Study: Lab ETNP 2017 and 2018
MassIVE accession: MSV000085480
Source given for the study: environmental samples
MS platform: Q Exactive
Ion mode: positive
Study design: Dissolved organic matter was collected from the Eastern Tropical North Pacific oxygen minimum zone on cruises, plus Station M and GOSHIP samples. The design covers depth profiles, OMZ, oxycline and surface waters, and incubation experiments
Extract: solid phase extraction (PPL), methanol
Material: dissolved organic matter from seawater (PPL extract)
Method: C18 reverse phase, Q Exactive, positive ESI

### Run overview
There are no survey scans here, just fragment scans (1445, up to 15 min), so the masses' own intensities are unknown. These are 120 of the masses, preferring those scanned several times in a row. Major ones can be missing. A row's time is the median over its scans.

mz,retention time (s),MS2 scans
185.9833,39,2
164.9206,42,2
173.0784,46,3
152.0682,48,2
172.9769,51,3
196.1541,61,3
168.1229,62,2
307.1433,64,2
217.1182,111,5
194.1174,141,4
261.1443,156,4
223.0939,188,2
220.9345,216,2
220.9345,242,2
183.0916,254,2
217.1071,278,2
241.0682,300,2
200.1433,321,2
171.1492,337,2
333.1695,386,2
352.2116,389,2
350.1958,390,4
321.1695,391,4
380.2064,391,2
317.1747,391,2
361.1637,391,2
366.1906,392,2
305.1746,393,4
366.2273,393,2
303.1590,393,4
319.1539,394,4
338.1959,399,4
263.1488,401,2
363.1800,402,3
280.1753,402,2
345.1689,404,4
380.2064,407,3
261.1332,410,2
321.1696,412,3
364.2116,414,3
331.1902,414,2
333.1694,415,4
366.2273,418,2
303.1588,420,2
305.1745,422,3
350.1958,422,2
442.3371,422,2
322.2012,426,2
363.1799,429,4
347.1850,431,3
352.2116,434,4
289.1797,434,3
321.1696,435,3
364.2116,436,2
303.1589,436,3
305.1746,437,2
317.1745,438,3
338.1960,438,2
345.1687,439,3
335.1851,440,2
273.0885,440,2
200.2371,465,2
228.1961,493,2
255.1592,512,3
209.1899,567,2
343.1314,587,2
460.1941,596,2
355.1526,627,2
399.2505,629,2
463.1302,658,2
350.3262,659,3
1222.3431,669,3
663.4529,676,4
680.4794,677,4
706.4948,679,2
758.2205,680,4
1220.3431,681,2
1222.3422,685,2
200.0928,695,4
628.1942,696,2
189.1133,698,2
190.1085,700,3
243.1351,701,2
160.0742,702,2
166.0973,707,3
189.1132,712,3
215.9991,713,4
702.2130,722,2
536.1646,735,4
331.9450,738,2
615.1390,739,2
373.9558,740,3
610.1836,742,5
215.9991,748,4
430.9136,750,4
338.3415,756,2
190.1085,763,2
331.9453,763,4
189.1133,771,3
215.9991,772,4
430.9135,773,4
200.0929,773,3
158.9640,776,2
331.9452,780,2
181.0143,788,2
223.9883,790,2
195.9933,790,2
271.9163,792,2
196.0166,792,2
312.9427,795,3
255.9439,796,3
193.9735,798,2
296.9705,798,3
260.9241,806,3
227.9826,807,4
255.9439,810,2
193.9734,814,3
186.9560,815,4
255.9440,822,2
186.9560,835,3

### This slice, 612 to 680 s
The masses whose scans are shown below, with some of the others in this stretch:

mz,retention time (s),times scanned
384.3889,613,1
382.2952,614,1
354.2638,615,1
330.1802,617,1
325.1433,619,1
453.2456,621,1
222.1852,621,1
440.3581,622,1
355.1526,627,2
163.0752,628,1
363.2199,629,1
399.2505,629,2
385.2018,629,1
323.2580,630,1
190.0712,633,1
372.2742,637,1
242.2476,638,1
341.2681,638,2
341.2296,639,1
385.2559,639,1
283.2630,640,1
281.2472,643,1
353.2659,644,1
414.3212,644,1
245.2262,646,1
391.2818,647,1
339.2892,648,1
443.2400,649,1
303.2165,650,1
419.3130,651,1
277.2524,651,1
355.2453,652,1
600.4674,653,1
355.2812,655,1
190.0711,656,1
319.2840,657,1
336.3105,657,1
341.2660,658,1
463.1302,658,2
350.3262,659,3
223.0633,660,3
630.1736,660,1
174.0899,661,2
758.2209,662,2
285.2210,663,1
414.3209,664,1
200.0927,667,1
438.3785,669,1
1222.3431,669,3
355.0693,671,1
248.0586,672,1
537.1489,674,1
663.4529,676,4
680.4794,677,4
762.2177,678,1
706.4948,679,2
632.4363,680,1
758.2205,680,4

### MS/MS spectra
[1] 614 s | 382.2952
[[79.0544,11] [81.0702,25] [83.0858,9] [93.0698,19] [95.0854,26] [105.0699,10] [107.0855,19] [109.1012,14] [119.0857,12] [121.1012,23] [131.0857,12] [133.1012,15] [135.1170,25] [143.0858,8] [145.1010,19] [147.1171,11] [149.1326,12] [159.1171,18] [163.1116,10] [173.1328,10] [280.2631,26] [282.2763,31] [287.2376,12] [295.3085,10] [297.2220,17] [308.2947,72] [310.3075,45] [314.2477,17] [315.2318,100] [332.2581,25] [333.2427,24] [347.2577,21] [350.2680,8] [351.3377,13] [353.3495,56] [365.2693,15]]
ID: The ion is C22H40NO4+.
Peaks:
  365.2693 = C22H37O4+ loss of NH3
  350.2680 = C21H36NO3+ loss of CH4O
  347.2577 = C22H35O3+ loss of H2O + NH3
  333.2427 = C21H33O3+
  332.2581 = C21H34NO2+
  315.2318 = C21H31O2+
  314.2477 = C21H32NO+
  308.2947 = C20H38NO+ loss of C2H2O3
  297.2220 = C21H29O+
  287.2376 = C20H31O+
  280.2631 = C18H34NO+
  173.1328 = C13H17+
  163.1116 = C11H15O+
  159.1171 = C12H15+
  149.1326 = C11H17+
  147.1171 = C11H15+
  145.1010 = C11H13+
  143.0858 = C11H11+
  135.1170 = C10H15+
  133.1012 = C10H13+
  131.0857 = C10H11+
  121.1012 = C9H13+
  119.0857 = C9H11+
  109.1012 = C8H13+
  107.0855 = C8H11+
  105.0699 = C8H9+
  95.0854 = C7H11+
  93.0698 = C7H9+
  83.0858 = C6H11+
  81.0702 = C6H9+
  79.0544 = C6H7+

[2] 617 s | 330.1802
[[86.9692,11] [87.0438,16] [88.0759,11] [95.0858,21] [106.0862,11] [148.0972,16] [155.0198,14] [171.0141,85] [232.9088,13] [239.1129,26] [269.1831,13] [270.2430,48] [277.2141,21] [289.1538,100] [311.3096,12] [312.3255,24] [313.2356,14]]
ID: Tentative composition C14H30NNaO4P+. This ion alone may not settle the call.

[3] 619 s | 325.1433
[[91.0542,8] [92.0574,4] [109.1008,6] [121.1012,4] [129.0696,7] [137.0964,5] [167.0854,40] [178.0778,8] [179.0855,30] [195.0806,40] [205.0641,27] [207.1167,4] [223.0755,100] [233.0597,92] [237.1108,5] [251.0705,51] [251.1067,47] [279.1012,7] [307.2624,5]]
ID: Likely formula C20H20O4 ([M+H]+, ion C20H21O4+).
Peaks:
  279.1012 = C18H15O3+ loss of C2H6O
  251.1067 = C17H15O2+ loss of C3H6O2
  251.0705 = C16H11O3+ loss of C4H10O
  223.0755 = C15H11O2+
  207.1167 = C16H15+
  205.0641 = C15H9O+
  195.0806 = C14H11O+
  179.0855 = C14H11+
  167.0854 = C13H11+
  137.0964 = C9H13O+
  129.0696 = C10H9+
  121.1012 = C9H13+
  109.1008 = C8H13+
  91.0542 = C7H7+
Structure candidates for C20H20O4 [M+H]+, most likely first:
  diethyl (E)-2,3-diphenylbut-2-enedioate, CCOC(=O)C(=C(C(=O)OCC)c1ccccc1)c1ccccc1 (0.34)
  something else (0.66)

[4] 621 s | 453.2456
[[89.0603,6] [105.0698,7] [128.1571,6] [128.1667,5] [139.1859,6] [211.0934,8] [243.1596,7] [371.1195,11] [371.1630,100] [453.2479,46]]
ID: Fragments with one fitting formula: 105.0698 C8H9+, 89.0603 C4H9O2+.

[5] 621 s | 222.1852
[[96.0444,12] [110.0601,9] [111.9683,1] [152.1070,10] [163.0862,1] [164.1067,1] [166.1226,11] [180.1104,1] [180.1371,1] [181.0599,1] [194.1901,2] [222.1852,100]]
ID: Likely formula C14H23NO ([M+H]+, ion C14H24NO+).
Peaks:
  222.1852 = precursor
  194.1901 = C13H24N+ loss of CO
  166.1226 = C10H16NO+ loss of C4H8
  164.1067 = C10H14NO+ loss of C4H10
  152.1070 = C9H14NO+ loss of C5H10
  110.0601 = C6H8NO+
  96.0444 = C5H6NO+

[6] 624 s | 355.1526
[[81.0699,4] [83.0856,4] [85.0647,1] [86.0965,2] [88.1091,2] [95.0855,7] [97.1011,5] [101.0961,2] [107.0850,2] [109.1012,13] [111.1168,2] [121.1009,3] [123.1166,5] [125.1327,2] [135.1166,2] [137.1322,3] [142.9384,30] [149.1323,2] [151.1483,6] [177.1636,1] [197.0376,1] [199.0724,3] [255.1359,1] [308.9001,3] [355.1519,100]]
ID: Tentative composition C21H23O5+. Possibly formed in the source.

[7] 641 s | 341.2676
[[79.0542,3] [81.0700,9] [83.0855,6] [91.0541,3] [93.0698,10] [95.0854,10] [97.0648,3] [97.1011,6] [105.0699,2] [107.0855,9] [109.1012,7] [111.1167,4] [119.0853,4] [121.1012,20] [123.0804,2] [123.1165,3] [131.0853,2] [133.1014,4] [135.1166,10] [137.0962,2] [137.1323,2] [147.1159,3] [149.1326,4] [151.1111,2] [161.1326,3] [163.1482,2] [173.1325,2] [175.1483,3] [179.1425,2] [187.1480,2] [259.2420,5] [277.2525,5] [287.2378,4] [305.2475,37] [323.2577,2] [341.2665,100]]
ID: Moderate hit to 11-deoxy Prostaglandin F1-beta, CCCCCC(O)C=CC1CCC(O)C1CCCCCCC(=O)O; C20H36O4 as [M+H]+. The formula is firmer than the structure. The isomer PGE1 alcohol (CCCCCC(O)C=CC1C(O)CC(=O)C1CCCCCCCO) fits about as well. Class: Fatty Acyls.
Peaks:
  341.2665 = precursor
  305.2475 = C20H33O2+ loss of 2 H2O
  287.2378 = C20H31O+ loss of 3 H2O
  175.1483 = C13H19+
  163.1482 = C12H19+
  161.1326 = C12H17+
  149.1326 = C11H17+
  147.1159 = C11H15+
  137.1323 = C10H17+
  135.1166 = C10H15+
  133.1014 = C10H13+
  131.0853 = C10H11+
  123.1165 = C9H15+
  121.1012 = C9H13+
  119.0853 = C9H11+
  109.1012 = C8H13+
  107.0855 = C8H11+
  105.0699 = C8H9+
  97.1011 = C7H13+
  95.0854 = C7H11+
  93.0698 = C7H9+
  91.0541 = C7H7+
  83.0855 = C6H11+
  81.0700 = C6H9+
  79.0542 = C6H7+

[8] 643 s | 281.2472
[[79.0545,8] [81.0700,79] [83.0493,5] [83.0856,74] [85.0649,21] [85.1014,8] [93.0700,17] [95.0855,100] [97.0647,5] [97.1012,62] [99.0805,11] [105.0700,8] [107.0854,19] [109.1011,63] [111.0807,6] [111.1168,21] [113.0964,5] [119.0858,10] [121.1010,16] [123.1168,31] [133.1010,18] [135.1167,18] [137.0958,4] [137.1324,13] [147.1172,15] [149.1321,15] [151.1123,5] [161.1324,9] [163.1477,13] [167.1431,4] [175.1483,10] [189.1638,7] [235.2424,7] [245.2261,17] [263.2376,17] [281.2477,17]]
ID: The ion is C18H33O2+. Class: Fatty Acyls.
Peaks:
  281.2477 = precursor
  263.2376 = C18H31O+ loss of H2O
  245.2261 = C18H29+ loss of 2 H2O
  235.2424 = C17H31+ loss of CH2O2
  167.1431 = C11H19O+
  163.1477 = C12H19+
  151.1123 = C10H15O+
  149.1321 = C11H17+
  147.1172 = C11H15+
  137.1324 = C10H17+
  137.0958 = C9H13O+
  135.1167 = C10H15+
  133.1010 = C10H13+
  123.1168 = C9H15+
  121.1010 = C9H13+
  119.0858 = C9H11+
  113.0964 = C7H13O+
  111.1168 = C8H15+
  111.0807 = C7H11O+
  109.1011 = C8H13+
  107.0854 = C8H11+
  105.0700 = C8H9+
  99.0805 = C6H11O+
  97.1012 = C7H13+
  97.0647 = C6H9O+
  95.0855 = C7H11+
  93.0700 = C7H9+
  85.1014 = C6H13+
  85.0649 = C5H9O+
  83.0856 = C6H11+
  83.0493 = C5H7O+
  81.0700 = C6H9+
  79.0545 = C6H7+

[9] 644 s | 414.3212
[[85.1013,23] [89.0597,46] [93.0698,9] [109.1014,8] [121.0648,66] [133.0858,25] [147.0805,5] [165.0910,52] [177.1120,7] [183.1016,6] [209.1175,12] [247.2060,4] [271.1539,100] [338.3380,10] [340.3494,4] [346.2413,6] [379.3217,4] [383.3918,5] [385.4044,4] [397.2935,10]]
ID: Likely formula C23H40O5 ([M+NH4]+, ion C23H44NO5+).
Peaks:
  397.2935 = C23H41O5+ loss of NH3
  271.1539 = C14H23O5+
  209.1175 = C12H17O3+
  183.1016 = C10H15O3+
  165.0910 = C10H13O2+
  147.0805 = C10H11O+
  121.0648 = C8H9O+
  109.1014 = C8H13+
  93.0698 = C7H9+
  85.1013 = C6H13+

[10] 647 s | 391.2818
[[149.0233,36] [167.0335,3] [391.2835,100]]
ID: Tentative composition C22H40NaO4+.

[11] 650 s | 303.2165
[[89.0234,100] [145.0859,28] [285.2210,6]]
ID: Likely formula C16H30O5 ([M+H]+, ion C16H31O5+).
Peaks:
  145.0859 = C7H13O3+
  89.0234 = C3H5O3+

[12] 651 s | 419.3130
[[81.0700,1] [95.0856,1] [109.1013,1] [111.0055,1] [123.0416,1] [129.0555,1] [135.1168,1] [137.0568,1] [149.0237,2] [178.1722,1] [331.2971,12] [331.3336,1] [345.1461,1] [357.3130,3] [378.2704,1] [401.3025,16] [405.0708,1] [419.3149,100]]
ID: Likely formula C24H44O4 ([M+Na]+, ion C24H44NaO4+).
Peaks:
  419.3149 = precursor
  401.3025 = C24H42NaO3+ loss of H2O
  357.3130 = C23H42NaO+ loss of CH2O3
  331.2971 = C21H40NaO+ loss of C3H4O3
  137.0568 = C6H10NaO2+
  135.1168 = C10H15+
  129.0555 = C6H9O3+
  123.0416 = C5H8NaO2+
  111.0055 = C3H4NaO3+
  109.1013 = C8H13+
  95.0856 = C7H11+
  81.0700 = C6H9+

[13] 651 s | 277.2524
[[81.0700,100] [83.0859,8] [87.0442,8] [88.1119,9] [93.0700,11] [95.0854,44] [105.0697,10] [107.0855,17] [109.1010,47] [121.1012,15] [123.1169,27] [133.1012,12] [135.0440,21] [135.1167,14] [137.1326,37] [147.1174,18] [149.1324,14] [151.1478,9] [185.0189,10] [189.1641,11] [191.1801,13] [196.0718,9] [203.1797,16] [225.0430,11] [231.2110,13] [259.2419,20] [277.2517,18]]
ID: Likely formula C19H32O ([M+H]+, ion C19H33O+).
Peaks:
  277.2517 = precursor
  259.2419 = C19H31+ loss of H2O
  231.2110 = C17H27+ loss of C2H6O
  203.1797 = C15H23+ loss of C4H10O
  191.1801 = C14H23+ loss of C5H10O
  189.1641 = C14H21+ loss of C5H12O
  151.1478 = C11H19+
  149.1324 = C11H17+
  147.1174 = C11H15+
  137.1326 = C10H17+
  135.1167 = C10H15+
  133.1012 = C10H13+
  123.1169 = C9H15+
  121.1012 = C9H13+
  109.1010 = C8H13+
  107.0855 = C8H11+
  105.0697 = C8H9+
  95.0854 = C7H11+
  93.0700 = C7H9+
  83.0859 = C6H11+
  81.0700 = C6H9+
Structure candidates for C19H32O [M+H]+, most likely first:
  5alpha-Androstan-3beta-ol, CC12CCCC1C1CCC3CC(O)CCC3(C)C1CC2 (0.17)
  something else (0.83)

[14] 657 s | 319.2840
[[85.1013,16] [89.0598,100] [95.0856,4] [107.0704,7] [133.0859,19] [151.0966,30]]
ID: Level 3: C18H38O4 | [M+H]+ | Triethylene Glycol Monododecyl Ether or isomer | CCCCCCCCCCCCOCCOCCOCCO Chain isomers are possible.
Peaks:
  151.0966 = C6H15O4+
  107.0704 = C4H11O3+
  85.1013 = C6H13+

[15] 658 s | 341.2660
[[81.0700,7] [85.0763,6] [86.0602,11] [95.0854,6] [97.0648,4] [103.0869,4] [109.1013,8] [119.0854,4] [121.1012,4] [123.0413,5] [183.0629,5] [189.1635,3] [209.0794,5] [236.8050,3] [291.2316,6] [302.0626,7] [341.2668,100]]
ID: Elutes with scan 14, and the two masses fit one molecule, C18H38O4, as [M+H]+ there and [M+Na]+ here. That would make the ion C18H38NaO4+.

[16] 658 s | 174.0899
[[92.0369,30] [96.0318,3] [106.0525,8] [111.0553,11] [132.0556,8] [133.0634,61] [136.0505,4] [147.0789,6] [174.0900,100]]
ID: Fragments with one fitting formula: 132.0556 C7H6N3+.

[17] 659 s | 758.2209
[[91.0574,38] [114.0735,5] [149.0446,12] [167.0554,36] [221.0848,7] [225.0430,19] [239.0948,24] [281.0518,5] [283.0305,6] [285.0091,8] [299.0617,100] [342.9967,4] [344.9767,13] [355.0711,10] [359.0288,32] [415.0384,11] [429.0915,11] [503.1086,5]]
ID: Reads as siloxane background ion.

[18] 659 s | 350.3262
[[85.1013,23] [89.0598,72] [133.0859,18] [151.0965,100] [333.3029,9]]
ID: [M+NH4]+ of C19H40O4; a weak lead is 2-[2-(2-tridecoxyethoxy)ethoxy]ethanol, CCCCCCCCCCCCCOCCOCCOCCO or something close to it. Class: Organooxygen compounds.
Peaks:
  151.0965 = C6H15O4+
  85.1013 = C6H13+

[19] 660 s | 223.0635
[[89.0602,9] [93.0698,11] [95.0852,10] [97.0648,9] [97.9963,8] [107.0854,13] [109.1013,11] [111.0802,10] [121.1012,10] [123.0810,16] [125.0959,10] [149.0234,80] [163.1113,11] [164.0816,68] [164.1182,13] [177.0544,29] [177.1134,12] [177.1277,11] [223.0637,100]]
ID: Fragments with one fitting formula: 125.0959 C8H13O+, 111.0802 C7H11O+, 107.0854 C8H11+, 97.0648 C6H9O+, 95.0852 C7H11+, 93.0698 C7H9+, 89.0602 C4H9O2+.

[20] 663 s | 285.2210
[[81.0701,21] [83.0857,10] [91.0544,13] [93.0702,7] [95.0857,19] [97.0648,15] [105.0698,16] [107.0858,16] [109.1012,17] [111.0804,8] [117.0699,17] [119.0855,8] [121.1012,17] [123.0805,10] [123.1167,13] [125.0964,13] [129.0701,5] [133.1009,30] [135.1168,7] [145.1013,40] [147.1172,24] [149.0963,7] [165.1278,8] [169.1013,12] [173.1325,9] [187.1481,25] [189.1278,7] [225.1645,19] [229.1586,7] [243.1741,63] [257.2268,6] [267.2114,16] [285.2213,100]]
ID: The ion is C20H29O+. Class: Prenol lipids.
Peaks:
  285.2213 = precursor
  267.2114 = C20H27+ loss of H2O
  257.2268 = C19H29+ loss of CO
  243.1741 = C17H23O+ loss of C3H6
  229.1586 = C16H21O+ loss of C4H8
  225.1645 = C17H21+ loss of C3H8O
  189.1278 = C13H17O+ loss of C7H12
  187.1481 = C14H19+ loss of C6H10O
  173.1325 = C13H17+
  169.1013 = C13H13+
  165.1278 = C11H17O+
  149.0963 = C10H13O+
  147.1172 = C11H15+
  145.1013 = C11H13+
  135.1168 = C10H15+
  133.1009 = C10H13+
  129.0701 = C10H9+
  125.0964 = C8H13O+
  123.1167 = C9H15+
  123.0805 = C8H11O+
  121.1012 = C9H13+
  119.0855 = C9H11+
  117.0699 = C9H9+
  111.0804 = C7H11O+
  109.1012 = C8H13+
  107.0858 = C8H11+
  105.0698 = C8H9+
  97.0648 = C6H9O+
  95.0857 = C7H11+
  93.0702 = C7H9+
  91.0544 = C7H7+
  83.0857 = C6H11+
  81.0701 = C6H9+

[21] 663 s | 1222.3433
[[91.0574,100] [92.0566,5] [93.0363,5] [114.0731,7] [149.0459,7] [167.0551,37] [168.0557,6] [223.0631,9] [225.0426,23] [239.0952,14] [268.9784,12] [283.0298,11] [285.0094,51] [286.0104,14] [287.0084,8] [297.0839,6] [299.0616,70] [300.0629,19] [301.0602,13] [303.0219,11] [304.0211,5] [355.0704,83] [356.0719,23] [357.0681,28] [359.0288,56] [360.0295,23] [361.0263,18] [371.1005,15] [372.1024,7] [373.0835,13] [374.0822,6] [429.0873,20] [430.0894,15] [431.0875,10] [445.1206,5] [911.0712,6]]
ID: Reads as siloxane background ion.

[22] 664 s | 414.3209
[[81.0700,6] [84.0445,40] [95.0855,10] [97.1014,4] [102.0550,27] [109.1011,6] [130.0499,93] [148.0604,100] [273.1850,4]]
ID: Neutral formula C23H43NO5 ([M+H]+); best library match Glu-C18:0, SMILES CCCCCCCCCCCCCCCCCC(=O)NC(CCC(=O)O)C(=O)O. Branching and double-bond position are not determined by this spectrum.
Peaks:
  148.0604 = C5H10NO4+
  130.0499 = C5H8NO3+
  109.1011 = C8H13+
  102.0550 = C4H8NO2+
  97.1014 = C7H13+
  95.0855 = C7H11+
  84.0445 = C4H6NO+
  81.0700 = C6H9+

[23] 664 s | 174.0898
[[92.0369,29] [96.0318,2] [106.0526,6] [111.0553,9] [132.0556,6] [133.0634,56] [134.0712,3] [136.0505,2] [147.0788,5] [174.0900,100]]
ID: Fragments with one fitting formula: 134.0712 C7H8N3+, 132.0556 C7H6N3+.

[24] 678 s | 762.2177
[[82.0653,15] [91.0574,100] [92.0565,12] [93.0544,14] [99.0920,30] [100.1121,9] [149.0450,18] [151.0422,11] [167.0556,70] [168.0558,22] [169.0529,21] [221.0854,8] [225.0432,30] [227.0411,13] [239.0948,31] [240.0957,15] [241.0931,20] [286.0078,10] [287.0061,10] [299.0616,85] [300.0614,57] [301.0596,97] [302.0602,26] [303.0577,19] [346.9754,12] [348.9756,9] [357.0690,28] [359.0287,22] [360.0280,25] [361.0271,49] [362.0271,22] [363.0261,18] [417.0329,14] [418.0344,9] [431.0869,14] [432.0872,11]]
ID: Fragments with one fitting formula: 168.0558 C10H6N3+, 100.1121 C6H14N+, 99.0920 C5H11N2+, 93.0544 C3H9O3+, 82.0653 C5H8N+.

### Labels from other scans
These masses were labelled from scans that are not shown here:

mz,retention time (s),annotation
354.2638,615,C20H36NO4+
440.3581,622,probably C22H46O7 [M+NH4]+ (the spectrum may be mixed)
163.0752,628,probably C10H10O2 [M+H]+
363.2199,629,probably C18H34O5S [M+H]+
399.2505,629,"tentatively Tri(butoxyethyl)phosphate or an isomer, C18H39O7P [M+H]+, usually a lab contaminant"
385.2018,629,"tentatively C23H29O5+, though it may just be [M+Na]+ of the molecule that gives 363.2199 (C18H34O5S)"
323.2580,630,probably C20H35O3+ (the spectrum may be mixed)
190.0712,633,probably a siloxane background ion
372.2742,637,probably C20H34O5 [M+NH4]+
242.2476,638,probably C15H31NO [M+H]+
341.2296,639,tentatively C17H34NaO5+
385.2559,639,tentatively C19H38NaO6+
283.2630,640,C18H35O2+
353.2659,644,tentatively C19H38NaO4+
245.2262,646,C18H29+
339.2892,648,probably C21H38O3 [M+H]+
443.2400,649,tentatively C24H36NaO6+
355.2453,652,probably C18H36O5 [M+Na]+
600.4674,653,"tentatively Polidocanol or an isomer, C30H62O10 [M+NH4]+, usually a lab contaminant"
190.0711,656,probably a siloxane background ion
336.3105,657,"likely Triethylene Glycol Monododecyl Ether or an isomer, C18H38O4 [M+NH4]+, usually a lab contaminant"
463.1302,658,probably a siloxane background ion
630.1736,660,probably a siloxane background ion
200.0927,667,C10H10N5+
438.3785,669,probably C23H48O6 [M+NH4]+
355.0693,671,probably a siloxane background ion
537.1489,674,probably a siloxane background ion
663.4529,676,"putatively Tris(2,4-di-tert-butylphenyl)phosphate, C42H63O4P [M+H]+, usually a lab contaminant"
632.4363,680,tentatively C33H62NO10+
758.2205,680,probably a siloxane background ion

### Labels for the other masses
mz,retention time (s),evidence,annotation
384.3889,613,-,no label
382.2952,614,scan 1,C22H40NO4+
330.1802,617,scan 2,tentatively C14H30NNaO4P+
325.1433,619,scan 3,probably C20H20O4 [M+H]+
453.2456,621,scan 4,no label
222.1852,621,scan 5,probably C14H23NO [M+H]+
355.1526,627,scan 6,tentatively C21H23O5+
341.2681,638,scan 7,"tentatively 11-deoxy Prostaglandin F1-beta or an isomer, C20H36O4 [M+H]+"
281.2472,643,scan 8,C18H33O2+
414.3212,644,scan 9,probably C23H40O5 [M+NH4]+
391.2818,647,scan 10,tentatively C22H40NaO4+
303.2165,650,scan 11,probably C16H30O5 [M+H]+
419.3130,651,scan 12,probably C24H44O4 [M+Na]+
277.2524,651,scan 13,probably C19H32O [M+H]+
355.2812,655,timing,"probably [M+Na]+ of the molecule that gives 350.3262 (tentatively 2-[2-(2-tridecoxyethoxy)ethoxy]ethanol or an isomer), usually a lab contaminant"
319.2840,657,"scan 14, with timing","probably [M+H]+ of the molecule that gives 336.3105 (likely Triethylene Glycol Monododecyl Ether or an isomer), usually a lab contaminant"
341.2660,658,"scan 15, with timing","probably [M+Na]+ of the molecule that gives 336.3105 (likely Triethylene Glycol Monododecyl Ether or an isomer), usually a lab contaminant"
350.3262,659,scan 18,"tentatively 2-[2-(2-tridecoxyethoxy)ethoxy]ethanol or an isomer, C19H40O4 [M+NH4]+, usually a lab contaminant"
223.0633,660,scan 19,no label
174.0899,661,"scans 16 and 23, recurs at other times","no label (perhaps background, or a peak's tail)"
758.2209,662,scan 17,probably a siloxane background ion
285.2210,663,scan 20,C20H29O+
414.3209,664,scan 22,"putatively Glu-C18:0 or an isomer, C23H43NO5 [M+H]+"
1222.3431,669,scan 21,probably a siloxane background ion
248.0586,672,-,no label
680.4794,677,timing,"probably [M+NH4]+ of the molecule that gives 663.4529 (putatively Tris(2,4-di-tert-butylphenyl)phosphate), usually a lab contaminant"
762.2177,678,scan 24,no label
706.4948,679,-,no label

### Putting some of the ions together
- At 657 s, 3 masses probably come from one molecule, likely Triethylene Glycol Monododecyl Ether or an isomer (C18H38O4), usually a lab contaminant: 336.3105 [M+NH4]+, 319.2840 [M+H]+ and 341.2660 [M+Na]+.
- At 659 s, 2 masses probably come from one molecule, tentatively 2-[2-(2-tridecoxyethoxy)ethoxy]ethanol or an isomer (C19H40O4), usually a lab contaminant: 350.3262 [M+NH4]+ and 355.2812 [M+Na]+.
- At 676 s, 2 masses probably come from one molecule, putatively Tris(2,4-di-tert-butylphenyl)phosphate (C42H63O4P), usually a lab contaminant: 663.4529 [M+H]+ and 680.4794 [M+NH4]+.